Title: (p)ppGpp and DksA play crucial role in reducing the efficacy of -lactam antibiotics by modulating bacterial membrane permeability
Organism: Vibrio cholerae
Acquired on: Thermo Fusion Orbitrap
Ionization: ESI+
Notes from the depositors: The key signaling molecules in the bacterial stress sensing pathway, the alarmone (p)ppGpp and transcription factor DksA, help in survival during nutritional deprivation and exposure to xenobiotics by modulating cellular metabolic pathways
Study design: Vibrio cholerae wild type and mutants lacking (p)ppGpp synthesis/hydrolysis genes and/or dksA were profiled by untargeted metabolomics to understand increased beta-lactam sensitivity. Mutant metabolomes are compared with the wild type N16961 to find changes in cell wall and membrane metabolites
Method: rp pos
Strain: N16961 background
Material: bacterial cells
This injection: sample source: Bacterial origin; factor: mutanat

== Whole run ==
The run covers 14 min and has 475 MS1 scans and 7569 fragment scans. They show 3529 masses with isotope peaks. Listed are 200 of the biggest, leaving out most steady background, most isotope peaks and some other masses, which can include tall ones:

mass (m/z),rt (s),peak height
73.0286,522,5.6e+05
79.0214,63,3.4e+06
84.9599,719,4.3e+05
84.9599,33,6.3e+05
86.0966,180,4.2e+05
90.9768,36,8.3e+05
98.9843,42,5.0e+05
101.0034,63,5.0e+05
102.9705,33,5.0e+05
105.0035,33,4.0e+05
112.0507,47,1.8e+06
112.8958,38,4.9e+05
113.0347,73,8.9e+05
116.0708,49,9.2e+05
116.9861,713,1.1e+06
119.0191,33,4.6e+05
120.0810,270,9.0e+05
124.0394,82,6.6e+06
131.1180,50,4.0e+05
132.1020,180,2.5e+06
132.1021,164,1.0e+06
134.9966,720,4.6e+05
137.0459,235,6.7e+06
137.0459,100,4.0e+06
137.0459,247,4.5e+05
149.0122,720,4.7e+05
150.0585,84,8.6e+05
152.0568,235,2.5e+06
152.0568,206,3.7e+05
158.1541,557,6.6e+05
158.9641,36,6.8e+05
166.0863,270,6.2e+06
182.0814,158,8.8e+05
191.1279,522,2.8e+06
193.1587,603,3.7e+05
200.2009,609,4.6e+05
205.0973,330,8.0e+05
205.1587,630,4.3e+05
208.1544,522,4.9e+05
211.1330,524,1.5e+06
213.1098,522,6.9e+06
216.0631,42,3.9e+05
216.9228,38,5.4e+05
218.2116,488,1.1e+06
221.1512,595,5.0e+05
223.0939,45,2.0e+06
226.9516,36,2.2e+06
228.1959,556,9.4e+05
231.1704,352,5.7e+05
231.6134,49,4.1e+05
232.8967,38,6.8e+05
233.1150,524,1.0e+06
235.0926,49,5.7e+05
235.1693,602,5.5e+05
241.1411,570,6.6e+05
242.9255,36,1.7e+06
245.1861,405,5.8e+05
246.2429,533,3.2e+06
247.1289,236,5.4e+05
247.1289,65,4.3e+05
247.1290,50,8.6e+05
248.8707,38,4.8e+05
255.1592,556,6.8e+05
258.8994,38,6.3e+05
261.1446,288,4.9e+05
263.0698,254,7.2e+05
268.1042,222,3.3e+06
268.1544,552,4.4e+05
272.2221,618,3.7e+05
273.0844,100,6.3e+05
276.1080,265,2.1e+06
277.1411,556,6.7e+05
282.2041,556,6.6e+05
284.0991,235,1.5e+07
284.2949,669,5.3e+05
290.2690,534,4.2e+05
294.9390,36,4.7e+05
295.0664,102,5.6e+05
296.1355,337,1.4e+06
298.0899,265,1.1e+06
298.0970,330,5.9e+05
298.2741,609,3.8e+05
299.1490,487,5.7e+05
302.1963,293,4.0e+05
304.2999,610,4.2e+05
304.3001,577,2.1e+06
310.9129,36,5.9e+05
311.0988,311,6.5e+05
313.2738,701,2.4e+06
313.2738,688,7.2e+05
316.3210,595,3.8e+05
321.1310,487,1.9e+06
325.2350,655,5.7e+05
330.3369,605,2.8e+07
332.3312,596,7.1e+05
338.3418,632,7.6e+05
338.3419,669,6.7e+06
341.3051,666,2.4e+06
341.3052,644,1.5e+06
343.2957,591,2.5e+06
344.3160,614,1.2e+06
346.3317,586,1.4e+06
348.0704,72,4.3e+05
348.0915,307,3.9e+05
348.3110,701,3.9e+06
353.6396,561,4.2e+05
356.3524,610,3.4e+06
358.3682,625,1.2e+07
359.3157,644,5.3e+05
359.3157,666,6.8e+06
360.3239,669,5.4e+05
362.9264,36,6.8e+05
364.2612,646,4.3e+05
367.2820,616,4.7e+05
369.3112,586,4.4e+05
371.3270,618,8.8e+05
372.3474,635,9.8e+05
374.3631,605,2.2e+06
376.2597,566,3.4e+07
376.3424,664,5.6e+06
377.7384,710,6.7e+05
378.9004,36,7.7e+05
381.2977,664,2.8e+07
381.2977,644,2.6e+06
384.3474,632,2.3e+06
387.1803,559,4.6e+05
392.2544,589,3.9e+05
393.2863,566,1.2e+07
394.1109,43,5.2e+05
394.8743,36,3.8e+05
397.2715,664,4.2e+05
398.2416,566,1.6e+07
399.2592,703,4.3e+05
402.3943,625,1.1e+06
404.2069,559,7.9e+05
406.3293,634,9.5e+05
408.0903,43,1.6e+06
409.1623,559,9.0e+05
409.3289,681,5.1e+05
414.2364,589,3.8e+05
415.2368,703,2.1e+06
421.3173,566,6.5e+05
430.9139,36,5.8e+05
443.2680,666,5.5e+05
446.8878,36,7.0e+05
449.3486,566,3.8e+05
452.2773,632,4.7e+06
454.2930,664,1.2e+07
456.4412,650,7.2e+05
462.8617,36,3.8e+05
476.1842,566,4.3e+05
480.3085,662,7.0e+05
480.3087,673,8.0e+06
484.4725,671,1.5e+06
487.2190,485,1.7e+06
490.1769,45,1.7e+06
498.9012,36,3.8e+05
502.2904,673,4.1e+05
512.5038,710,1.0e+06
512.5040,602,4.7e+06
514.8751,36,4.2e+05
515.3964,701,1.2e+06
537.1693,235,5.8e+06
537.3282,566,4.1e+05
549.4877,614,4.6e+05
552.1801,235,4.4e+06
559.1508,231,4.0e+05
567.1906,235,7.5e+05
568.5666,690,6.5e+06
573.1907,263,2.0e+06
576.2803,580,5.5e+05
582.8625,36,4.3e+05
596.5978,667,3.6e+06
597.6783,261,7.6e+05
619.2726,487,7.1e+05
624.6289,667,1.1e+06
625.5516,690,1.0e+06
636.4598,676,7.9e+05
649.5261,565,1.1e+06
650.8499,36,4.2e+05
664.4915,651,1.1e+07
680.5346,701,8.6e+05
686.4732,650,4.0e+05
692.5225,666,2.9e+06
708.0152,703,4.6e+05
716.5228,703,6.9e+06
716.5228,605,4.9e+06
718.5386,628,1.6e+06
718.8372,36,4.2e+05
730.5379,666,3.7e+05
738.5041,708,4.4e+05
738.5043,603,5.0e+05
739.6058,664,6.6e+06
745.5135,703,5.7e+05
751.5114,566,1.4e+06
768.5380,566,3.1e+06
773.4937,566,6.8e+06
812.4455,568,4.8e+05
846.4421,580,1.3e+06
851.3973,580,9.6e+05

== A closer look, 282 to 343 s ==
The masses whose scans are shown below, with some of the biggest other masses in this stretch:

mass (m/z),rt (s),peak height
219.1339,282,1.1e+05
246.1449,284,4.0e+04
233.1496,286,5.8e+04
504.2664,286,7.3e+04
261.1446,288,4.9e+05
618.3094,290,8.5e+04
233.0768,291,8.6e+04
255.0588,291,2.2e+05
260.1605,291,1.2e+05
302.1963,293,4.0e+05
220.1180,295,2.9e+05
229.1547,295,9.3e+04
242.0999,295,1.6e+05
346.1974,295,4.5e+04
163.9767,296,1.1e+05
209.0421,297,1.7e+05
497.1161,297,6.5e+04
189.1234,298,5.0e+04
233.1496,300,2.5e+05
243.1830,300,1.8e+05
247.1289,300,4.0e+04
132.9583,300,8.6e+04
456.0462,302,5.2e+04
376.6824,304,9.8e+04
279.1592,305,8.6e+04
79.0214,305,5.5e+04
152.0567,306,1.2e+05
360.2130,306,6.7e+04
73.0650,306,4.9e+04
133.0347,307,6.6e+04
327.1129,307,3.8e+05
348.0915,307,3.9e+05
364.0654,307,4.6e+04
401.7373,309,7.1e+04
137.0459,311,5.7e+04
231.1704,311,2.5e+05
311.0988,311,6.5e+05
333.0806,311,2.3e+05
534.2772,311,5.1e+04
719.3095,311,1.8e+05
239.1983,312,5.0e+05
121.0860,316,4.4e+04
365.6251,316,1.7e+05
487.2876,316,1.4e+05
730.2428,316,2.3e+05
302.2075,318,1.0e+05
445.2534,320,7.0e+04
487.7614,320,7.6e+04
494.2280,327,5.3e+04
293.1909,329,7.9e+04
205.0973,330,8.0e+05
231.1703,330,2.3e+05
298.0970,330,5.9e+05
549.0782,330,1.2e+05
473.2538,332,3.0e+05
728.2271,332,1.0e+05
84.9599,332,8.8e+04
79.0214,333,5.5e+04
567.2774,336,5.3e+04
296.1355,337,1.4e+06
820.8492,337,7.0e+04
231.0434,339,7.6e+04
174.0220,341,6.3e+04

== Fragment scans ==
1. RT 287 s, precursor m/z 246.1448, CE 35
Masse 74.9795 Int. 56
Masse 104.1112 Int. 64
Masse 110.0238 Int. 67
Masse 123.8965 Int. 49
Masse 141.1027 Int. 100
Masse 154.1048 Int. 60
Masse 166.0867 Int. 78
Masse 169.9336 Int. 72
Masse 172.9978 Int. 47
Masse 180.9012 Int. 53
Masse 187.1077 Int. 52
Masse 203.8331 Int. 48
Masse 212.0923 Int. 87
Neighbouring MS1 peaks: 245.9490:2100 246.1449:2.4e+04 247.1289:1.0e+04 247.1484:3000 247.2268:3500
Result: Ion formula probably C10H20N3O4+. This spectrum alone may not be enough to confirm it. Much of the strong signal is not assigned to this ion.

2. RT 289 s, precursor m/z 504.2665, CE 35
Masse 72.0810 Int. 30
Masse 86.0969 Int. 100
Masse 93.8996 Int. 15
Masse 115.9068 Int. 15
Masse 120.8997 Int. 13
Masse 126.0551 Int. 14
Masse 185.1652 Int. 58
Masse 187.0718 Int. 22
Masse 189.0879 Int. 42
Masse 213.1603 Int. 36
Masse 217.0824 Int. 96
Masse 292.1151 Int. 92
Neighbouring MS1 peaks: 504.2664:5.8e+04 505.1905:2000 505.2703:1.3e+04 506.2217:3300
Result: Likely formula C21H37N5O9 ([M+H]+, ion C21H38N5O9+). Estimated probability 0.98. Likely class: Polypeptides.
Fragment ions:
72.0810 C4H10N+
86.0969 C5H12N+
126.0551 C6H8NO2+
185.1652 C10H21N2O+
187.0718 C7H11N2O4+
189.0879 C7H13N2O4+
213.1603 C11H21N2O2+
217.0824 C8H13N2O5+
292.1151 C10H18N3O7+

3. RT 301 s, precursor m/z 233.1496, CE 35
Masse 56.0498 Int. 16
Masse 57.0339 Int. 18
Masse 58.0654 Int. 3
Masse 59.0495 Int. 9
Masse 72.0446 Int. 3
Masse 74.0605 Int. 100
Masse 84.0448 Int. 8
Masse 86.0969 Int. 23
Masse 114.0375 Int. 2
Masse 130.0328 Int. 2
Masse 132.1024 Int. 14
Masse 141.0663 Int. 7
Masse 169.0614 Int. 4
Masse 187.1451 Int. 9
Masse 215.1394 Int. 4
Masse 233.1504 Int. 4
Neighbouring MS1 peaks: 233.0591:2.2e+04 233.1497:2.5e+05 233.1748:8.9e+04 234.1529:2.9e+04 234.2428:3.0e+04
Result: Likely formula C10H20N2O4 ([M+H]+, ion C10H21N2O4+). Estimated probability 0.98.
Fragment ions:
56.0498 C3H6N+
57.0339 C3H5O+
59.0495 C3H7O+
74.0605 C3H8NO+
84.0448 C4H6NO+
86.0969 C5H12N+
132.1024 C6H14NO2+
187.1451 C9H19N2O2+ (CH2O2 lost)
233.1504 C10H21N2O4+ (precursor)

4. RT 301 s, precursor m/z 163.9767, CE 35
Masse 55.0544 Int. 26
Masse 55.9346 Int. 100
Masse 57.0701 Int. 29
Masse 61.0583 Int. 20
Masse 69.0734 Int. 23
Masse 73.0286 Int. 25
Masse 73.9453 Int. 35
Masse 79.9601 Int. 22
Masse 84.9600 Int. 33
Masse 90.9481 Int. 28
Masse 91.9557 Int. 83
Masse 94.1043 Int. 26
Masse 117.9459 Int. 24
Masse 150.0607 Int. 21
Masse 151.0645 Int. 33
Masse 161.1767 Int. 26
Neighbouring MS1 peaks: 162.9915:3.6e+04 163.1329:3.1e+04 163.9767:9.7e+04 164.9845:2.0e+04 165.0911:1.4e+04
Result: Likely inorganic or metal-containing ion. Estimated probability 0.80.

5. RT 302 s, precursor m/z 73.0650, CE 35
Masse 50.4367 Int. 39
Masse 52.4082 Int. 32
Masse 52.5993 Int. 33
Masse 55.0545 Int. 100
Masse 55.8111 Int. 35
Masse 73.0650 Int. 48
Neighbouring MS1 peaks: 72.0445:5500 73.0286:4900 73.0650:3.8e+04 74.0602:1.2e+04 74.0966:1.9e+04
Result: Ion formula C4H9O+; adduct and structure open. This scan alone may not settle the call.

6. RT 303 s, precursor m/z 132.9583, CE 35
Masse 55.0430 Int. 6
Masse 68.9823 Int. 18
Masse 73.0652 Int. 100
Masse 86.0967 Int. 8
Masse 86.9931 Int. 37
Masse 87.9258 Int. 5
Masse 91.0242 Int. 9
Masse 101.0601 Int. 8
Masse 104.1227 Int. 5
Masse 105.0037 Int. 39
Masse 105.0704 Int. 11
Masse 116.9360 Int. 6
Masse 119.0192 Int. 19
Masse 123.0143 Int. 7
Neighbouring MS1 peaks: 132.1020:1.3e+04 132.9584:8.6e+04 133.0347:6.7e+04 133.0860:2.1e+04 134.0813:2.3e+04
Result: Formula: undetermined. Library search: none. The spectrum may be mixed.

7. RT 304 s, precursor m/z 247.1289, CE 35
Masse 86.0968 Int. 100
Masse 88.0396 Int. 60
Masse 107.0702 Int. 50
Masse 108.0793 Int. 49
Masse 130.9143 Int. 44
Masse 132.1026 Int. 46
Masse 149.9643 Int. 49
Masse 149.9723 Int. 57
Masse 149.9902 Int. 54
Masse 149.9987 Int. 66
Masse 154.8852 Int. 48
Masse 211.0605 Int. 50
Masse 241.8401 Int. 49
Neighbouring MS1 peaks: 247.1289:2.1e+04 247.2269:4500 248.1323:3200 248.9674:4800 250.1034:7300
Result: Ion formula C10H19N2O5+; adduct and structure open. This scan alone may not settle the call. Much of the strong signal is not assigned to this ion.

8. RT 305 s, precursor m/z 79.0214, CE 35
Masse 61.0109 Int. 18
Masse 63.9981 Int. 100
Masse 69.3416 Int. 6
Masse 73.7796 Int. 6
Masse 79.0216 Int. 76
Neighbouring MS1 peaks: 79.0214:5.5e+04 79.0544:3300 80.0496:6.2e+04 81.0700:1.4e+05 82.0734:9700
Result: [M+H]+ of C2H6OS: Dimethyl sulfoxide, C[S+](C)[O-]. Estimated probability 0.90.
Structure candidates for C2H6OS [M+H]+, most likely first:
0.90 Dimethyl sulfoxide, C[S+](C)[O-]
0.10 other
Fragment ions:
61.0109 C2H5S+ (H2O lost)
79.0216 C2H7OS+ (precursor)

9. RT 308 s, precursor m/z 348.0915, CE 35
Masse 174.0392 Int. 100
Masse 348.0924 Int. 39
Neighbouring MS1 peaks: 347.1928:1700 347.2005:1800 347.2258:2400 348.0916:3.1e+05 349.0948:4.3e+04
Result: Ion formula probably C12H15N5NaO6+. This ion alone may not settle the call. Estimated probability 0.85.
Fragment ions:
174.0392 C5H5N5NaO+
348.0924 C12H15N5NaO6+ (precursor)

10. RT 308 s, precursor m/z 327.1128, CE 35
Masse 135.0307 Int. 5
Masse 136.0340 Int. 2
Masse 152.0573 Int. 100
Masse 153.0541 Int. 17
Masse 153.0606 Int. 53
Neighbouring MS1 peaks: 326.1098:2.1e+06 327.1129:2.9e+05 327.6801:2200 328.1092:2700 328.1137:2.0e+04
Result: Ion formula probably C12H16N5O6+. The selected precursor is its M+1 isotope peak. Estimated probability 0.85.

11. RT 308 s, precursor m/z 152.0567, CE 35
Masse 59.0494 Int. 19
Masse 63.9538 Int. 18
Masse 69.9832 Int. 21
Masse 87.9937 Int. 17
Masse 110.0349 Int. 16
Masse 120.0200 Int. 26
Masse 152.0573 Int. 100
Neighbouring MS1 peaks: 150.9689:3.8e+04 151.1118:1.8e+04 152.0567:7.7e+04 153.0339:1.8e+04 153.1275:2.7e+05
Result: Ion formula C5H6N5O+; adduct and structure open.

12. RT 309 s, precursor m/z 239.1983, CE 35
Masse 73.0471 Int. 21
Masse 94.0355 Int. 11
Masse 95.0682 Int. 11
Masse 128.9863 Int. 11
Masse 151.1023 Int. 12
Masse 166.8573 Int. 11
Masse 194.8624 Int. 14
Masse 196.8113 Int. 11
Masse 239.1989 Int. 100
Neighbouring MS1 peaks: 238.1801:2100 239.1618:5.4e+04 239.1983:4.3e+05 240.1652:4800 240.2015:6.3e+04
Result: Ion formula probably C13H28NaO2+. This ion alone may not settle the call.

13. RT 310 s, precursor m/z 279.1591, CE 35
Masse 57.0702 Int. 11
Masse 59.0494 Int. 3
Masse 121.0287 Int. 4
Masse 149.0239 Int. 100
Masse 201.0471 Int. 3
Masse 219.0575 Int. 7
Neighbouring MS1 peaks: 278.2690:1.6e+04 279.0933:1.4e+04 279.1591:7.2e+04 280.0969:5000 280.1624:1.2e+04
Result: [M+H]+ of C16H22O4; probably Dibutyl phthalate, CCCCOC(=O)c1ccccc1C(=O)OCCCC or a near isomer. Estimated probability 0.82.
Fragment ions:
57.0702 C4H9+
121.0287 C7H5O2+
149.0239 C8H5O3+

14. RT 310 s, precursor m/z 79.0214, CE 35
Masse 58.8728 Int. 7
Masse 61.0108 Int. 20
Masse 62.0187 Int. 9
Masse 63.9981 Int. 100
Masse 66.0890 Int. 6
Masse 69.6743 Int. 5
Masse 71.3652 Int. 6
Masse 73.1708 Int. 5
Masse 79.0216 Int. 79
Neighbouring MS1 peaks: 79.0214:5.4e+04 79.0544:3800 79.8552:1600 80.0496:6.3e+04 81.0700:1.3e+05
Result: [M+H]+ of C2H6OS: Dimethyl sulfoxide, C[S+](C)[O-]. Estimated probability 0.90.
Structure candidates for C2H6OS [M+H]+, most likely first:
0.90 Dimethyl sulfoxide, C[S+](C)[O-]
0.10 other
Fragment ions:
61.0108 C2H5S+ (H2O lost)
79.0216 C2H7OS+ (precursor)

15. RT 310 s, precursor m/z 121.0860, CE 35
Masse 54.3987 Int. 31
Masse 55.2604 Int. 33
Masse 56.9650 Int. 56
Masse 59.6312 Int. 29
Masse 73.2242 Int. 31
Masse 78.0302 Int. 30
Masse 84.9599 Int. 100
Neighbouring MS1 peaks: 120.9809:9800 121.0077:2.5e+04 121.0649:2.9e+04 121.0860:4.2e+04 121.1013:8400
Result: Ion formula probably C5H13O3+. Much of the strong signal is not assigned to this ion. The spectrum may be mixed.

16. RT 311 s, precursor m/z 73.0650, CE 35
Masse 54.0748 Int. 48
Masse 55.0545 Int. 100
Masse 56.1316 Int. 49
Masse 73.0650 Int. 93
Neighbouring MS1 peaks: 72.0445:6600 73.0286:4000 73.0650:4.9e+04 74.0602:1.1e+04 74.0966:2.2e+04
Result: Ion formula C4H9O+; adduct and structure open. Estimated probability 0.99.
Structure candidates for C4H8O [M+H]+, most likely first:
0.14 2-methylpropanal, CC(C)C=O
0.07 Butanone, CCC(C)=O
0.79 other
Fragment ions:
55.0545 C4H7+ (H2O lost)
73.0650 C4H9O+ (precursor)

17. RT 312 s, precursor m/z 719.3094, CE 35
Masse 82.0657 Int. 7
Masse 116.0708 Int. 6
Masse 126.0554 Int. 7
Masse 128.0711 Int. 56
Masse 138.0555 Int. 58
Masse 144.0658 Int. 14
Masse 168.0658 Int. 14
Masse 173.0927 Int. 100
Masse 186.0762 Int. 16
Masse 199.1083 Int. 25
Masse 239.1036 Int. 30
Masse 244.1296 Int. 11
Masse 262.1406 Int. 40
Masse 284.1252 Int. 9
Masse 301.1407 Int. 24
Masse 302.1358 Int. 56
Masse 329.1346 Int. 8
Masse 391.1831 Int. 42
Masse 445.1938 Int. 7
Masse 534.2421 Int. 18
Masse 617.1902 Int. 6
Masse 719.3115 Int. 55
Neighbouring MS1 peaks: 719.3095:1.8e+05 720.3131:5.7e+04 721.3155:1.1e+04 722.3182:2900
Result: Likely formula C29H46N6O15 ([M+H]+, ion C29H47N6O15+). Estimated probability 0.83.
Structure candidates, most likely first:
0.06 CC(=O)NC1C(O)OC(CO)C(O)C1OC(C)C(=O)NC(C)C(=O)NC(CCC(=O)NC(CCCC(N)C(=O)O)C(=O)NC(C)C(=O)O)C(=O)O as [M+H-H2O]+
0.06 CC(=O)NC1C2OCC(O2)C(O)C1OC(C)C(=O)NC(C)C(=O)NC(CCC(=O)NC(CCCC(N)C(=O)O)C(=O)NC(C)C(=O)O)C(=O)O as [M+H]+ (in silico)
0.03 CC(=O)NC1C2OCC(O2)C(O)C1OC(C)C(=O)NC(C)C(=O)NC(CCC(=O)O)C(=O)NC(CCCC(N)C(=O)O)C(=O)NC(C)C(=O)O as [M+H]+
0.85 other
Fragment ions:
82.0657 C5H8N+
116.0708 C5H10NO2+
126.0554 C6H8NO2+
128.0711 C6H10NO2+
138.0555 C7H8NO2+
144.0658 C6H10NO3+
168.0658 C8H10NO3+
173.0927 C7H13N2O3+
186.0762 C8H12NO4+
199.1083 C9H15N2O3+
239.1036 C11H15N2O4+
244.1296 C10H18N3O4+
262.1406 C10H20N3O5+
284.1252 C12H18N3O5+
301.1407 C13H21N2O6+
302.1358 C12H20N3O6+
719.3115 C29H47N6O15+ (precursor)

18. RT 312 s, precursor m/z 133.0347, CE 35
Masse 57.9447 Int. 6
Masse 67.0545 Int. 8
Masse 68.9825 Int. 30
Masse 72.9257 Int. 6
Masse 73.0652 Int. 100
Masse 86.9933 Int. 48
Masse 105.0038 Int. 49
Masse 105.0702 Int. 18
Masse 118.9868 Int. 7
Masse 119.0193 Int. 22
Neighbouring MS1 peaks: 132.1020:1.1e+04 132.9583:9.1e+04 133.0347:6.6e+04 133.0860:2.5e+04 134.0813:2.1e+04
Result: Probably not a sample metabolite as such: magnesium adduct ion, MgC3H9O4+. Estimated probability 0.97. The spectrum may be mixed.

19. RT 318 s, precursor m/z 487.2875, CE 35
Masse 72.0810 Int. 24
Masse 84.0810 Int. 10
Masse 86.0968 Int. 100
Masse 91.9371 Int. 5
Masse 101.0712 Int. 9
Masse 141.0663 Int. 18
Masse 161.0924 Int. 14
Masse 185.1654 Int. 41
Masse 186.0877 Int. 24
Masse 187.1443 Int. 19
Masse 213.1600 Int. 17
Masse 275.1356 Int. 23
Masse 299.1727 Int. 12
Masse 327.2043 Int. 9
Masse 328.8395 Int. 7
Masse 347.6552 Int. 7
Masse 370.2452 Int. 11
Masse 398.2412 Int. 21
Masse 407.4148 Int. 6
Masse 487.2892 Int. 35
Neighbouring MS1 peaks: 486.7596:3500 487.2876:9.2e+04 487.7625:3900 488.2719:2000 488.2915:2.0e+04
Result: Likely formula C21H38N6O7 ([M+H]+, ion C21H39N6O7+). Estimated probability 0.98.
Fragment ions:
72.0810 C4H10N+
84.0810 C5H10N+
86.0968 C5H12N+
101.0712 C4H9N2O+
141.0663 C6H9N2O2+
161.0924 C6H13N2O3+
185.1654 C10H21N2O+
186.0877 C7H12N3O3+
187.1443 C9H19N2O2+
213.1600 C11H21N2O2+
275.1356 C10H19N4O5+
299.1727 C13H23N4O4+
327.2043 C15H27N4O4+
370.2452 C17H32N5O4+
398.2412 C18H32N5O5+ (C3H7NO2 lost)
487.2892 C21H39N6O7+ (precursor)

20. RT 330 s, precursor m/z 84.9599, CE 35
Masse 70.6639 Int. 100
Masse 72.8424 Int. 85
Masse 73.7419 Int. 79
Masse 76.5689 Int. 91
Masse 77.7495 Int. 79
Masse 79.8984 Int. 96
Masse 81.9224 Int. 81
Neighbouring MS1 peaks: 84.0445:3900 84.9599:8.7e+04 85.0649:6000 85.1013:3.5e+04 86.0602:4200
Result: Likely inorganic or metal-containing ion. Estimated probability 0.80.

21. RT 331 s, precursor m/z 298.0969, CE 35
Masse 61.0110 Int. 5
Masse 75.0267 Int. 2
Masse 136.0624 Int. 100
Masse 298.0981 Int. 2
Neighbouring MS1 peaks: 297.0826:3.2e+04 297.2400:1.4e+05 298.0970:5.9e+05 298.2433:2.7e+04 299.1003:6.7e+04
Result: C11H15N5O3S, seen as [M+H]+. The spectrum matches 5'-methylthioadenosine, CSCC1OC(n2cnc3c(N)ncnc32)C(O)C1O (MSI level 2).
Fragment ions:
61.0110 C2H5S+
75.0267 C3H7S+
136.0624 C5H6N5+ protonated adenine
298.0981 C11H16N5O3S+ (precursor)

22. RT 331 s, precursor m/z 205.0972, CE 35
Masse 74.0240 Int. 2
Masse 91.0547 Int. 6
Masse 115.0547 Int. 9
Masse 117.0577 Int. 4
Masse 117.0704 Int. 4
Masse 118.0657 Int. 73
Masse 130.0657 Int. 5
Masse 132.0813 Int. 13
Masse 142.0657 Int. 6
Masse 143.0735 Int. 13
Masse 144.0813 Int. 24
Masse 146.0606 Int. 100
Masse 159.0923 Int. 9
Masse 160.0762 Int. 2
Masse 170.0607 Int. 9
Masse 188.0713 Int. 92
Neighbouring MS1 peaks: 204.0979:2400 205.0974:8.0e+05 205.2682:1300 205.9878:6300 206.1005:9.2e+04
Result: [M+H]+ of Tryptophan (C11H12N2O2); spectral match. c1ccc2[nH]cc(CC(N)C(=O)O)c2c1.
Fragment ions:
74.0240 C2H4NO2+
91.0547 C7H7+
115.0547 C9H7+ (C2H6N2O2 lost)
117.0704 C9H9+ (C2H4N2O2 lost)
118.0657 C8H8N+ (piece *c1c[nH]c2ccccc12)
130.0657 C9H8N+ indolylmethyl (quinolinium)
132.0813 C9H10N+ (piece *Cc1c[nH]c2ccccc12)
142.0657 C10H8N+ (CH5NO2 lost)
143.0735 C10H9N+•
144.0813 C10H10N+ (CH3NO2 lost)
146.0606 C9H8NO+ (C2H5NO lost)
159.0923 C10H11N2+ tryptophan immonium
160.0762 C10H10NO+ (CH3NO lost)
170.0607 C11H8NO+ (H2O + NH3 lost)
188.0713 C11H10NO2+ (NH3 lost)

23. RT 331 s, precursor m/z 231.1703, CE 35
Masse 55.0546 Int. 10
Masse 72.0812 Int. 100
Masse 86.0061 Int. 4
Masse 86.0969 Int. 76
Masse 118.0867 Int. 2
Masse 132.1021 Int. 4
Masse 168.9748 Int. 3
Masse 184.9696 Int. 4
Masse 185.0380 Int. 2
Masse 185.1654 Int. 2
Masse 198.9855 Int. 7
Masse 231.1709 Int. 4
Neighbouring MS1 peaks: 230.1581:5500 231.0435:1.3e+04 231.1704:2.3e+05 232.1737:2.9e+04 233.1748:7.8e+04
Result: [M+H]+ of C11H22N2O3. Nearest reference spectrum ValylIsoleucine, CCC(C)C(NC(=O)C(N)C(C)C)C(=O)O; the fit is partial, so an isomer is as likely.
Fragment ions:
55.0546 C4H7+
72.0812 C4H10N+
86.0969 C5H12N+
132.1021 C6H14NO2+ (C5H9NO lost)
185.1654 C10H21N2O+ (CH2O2 lost)
231.1709 C11H23N2O3+ (precursor)

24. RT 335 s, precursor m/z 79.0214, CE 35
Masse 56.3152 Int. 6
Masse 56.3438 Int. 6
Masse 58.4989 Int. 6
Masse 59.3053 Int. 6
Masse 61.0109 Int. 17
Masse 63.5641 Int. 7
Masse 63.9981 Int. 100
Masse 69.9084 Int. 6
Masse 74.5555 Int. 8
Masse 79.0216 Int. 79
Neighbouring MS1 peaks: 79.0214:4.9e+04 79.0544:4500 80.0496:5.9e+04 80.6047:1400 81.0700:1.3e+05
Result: Likely formula C2H6OS ([M+H]+, ion C2H7OS+). Estimated probability 0.77.
Structure candidates for C2H6OS [M+H]+, most likely first:
0.44 Dimethyl sulfoxide, C[S+](C)[O-]
0.15 2-Mercaptoethanol, OCCS
0.04 1-sulfanylethanol, CC(O)S
0.37 other
Fragment ions:
61.0109 C2H5S+ (H2O lost)
79.0216 C2H7OS+ (precursor)

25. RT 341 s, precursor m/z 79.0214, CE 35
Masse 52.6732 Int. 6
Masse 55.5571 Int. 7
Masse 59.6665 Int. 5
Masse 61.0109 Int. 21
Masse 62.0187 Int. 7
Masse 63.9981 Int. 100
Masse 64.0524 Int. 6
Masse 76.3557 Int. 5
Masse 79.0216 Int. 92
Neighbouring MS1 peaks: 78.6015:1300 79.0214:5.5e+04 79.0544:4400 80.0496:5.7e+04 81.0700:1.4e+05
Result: [M+H]+ of C2H6OS: Dimethyl sulfoxide, C[S+](C)[O-]. Estimated probability 0.90.
Structure candidates for C2H6OS [M+H]+, most likely first:
0.90 Dimethyl sulfoxide, C[S+](C)[O-]
0.10 other
Fragment ions:
61.0109 C2H5S+ (H2O lost)
79.0216 C2H7OS+ (precursor)

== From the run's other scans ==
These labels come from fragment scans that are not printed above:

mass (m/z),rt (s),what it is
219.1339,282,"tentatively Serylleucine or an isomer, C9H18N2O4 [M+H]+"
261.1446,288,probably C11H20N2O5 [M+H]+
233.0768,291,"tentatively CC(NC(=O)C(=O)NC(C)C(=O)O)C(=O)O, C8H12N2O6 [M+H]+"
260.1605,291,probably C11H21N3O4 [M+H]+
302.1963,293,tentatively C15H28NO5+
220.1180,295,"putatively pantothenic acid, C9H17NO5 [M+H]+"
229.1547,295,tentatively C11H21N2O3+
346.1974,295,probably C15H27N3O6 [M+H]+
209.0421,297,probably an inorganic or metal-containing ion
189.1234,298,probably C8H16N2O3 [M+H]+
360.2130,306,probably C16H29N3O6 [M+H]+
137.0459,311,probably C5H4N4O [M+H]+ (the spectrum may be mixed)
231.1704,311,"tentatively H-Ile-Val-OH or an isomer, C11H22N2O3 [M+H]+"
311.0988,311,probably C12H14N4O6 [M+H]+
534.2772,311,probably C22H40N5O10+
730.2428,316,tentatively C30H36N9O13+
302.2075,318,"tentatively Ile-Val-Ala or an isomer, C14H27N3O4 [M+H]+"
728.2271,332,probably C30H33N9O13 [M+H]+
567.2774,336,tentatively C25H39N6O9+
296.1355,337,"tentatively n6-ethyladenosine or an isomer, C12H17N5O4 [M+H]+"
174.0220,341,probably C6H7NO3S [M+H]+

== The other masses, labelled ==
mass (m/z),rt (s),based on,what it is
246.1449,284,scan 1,tentatively C10H20N3O4+ (the spectrum may be mixed)
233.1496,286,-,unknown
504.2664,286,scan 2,probably C21H37N5O9 [M+H]+
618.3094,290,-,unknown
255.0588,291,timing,probably [M+Na]+ of the molecule that gives 233.0768 (tentatively CC(NC(=O)C(=O)NC(C)C(=O)O)C(=O)O)
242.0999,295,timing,probably [M+Na]+ of the molecule that gives 220.1180 (putatively pantothenic acid)
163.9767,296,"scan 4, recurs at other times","probably an inorganic or metal-containing ion (perhaps background, or a peak's tail)"
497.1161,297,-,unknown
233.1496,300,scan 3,probably C10H20N2O4 [M+H]+
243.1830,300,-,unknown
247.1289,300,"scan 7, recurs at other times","probably C10H19N2O5+ (the spectrum may be mixed) (perhaps background, or a peak's tail)"
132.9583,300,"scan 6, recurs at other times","unknown (perhaps background, or a peak's tail)"
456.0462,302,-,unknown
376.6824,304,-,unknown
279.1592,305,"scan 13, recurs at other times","likely Dibutyl phthalate or an isomer, C16H22O4 [M+H]+, usually a lab contaminant (perhaps background, or a peak's tail)"
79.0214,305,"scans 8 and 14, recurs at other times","Dimethyl sulfoxide, C2H6OS [M+H]+, usually a lab contaminant (perhaps background, or a peak's tail)"
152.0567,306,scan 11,probably C5H6N5O+
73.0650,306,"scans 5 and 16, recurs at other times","probably C4H9O+ (perhaps background, or a peak's tail)"
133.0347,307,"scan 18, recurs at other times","probably a magnesium adduct ion (perhaps background, or a peak's tail)"
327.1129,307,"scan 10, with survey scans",probably an isotope peak of 326.1097
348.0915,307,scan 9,tentatively C12H15N5NaO6+
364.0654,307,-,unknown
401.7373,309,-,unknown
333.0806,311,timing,probably [M+Na]+ of the molecule that gives 311.0988 (C12H14N4O6)
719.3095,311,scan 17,probably C29H46N6O15 [M+H]+
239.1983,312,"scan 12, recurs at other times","tentatively C13H28NaO2+ (perhaps background, or a peak's tail)"
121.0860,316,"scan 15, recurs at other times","tentatively C5H13O3+ (the spectrum may be mixed) (perhaps background, or a peak's tail)"
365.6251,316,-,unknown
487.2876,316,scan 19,probably C21H38N6O7 [M+H]+
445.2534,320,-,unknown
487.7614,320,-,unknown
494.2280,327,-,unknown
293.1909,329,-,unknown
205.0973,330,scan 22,"putatively Tryptophan, C11H12N2O2 [M+H]+"
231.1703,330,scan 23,"tentatively ValylIsoleucine or an isomer, C11H22N2O3 [M+H]+"
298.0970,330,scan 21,"putatively 5'-methylthioadenosine, C11H15N5O3S [M+H]+"
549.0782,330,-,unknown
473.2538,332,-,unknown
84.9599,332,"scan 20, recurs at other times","probably an inorganic or metal-containing ion (perhaps background, or a peak's tail)"
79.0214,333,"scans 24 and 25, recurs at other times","Dimethyl sulfoxide, C2H6OS [M+H]+, usually a lab contaminant (perhaps background, or a peak's tail)"
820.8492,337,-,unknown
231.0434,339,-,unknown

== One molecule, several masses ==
- At 291 s, 2 masses probably come from one molecule, tentatively CC(NC(=O)C(=O)NC(C)C(=O)O)C(=O)O (C8H12N2O6): 233.0768 [M+H]+ and 255.0588 [M+Na]+.
- At 295 s, 2 masses probably come from one molecule, putatively pantothenic acid (C9H17NO5): 220.1180 [M+H]+ and 242.0999 [M+Na]+.
- At 311 s, 2 masses probably come from one molecule, C12H14N4O6: 311.0988 [M+H]+ and 333.0806 [M+Na]+.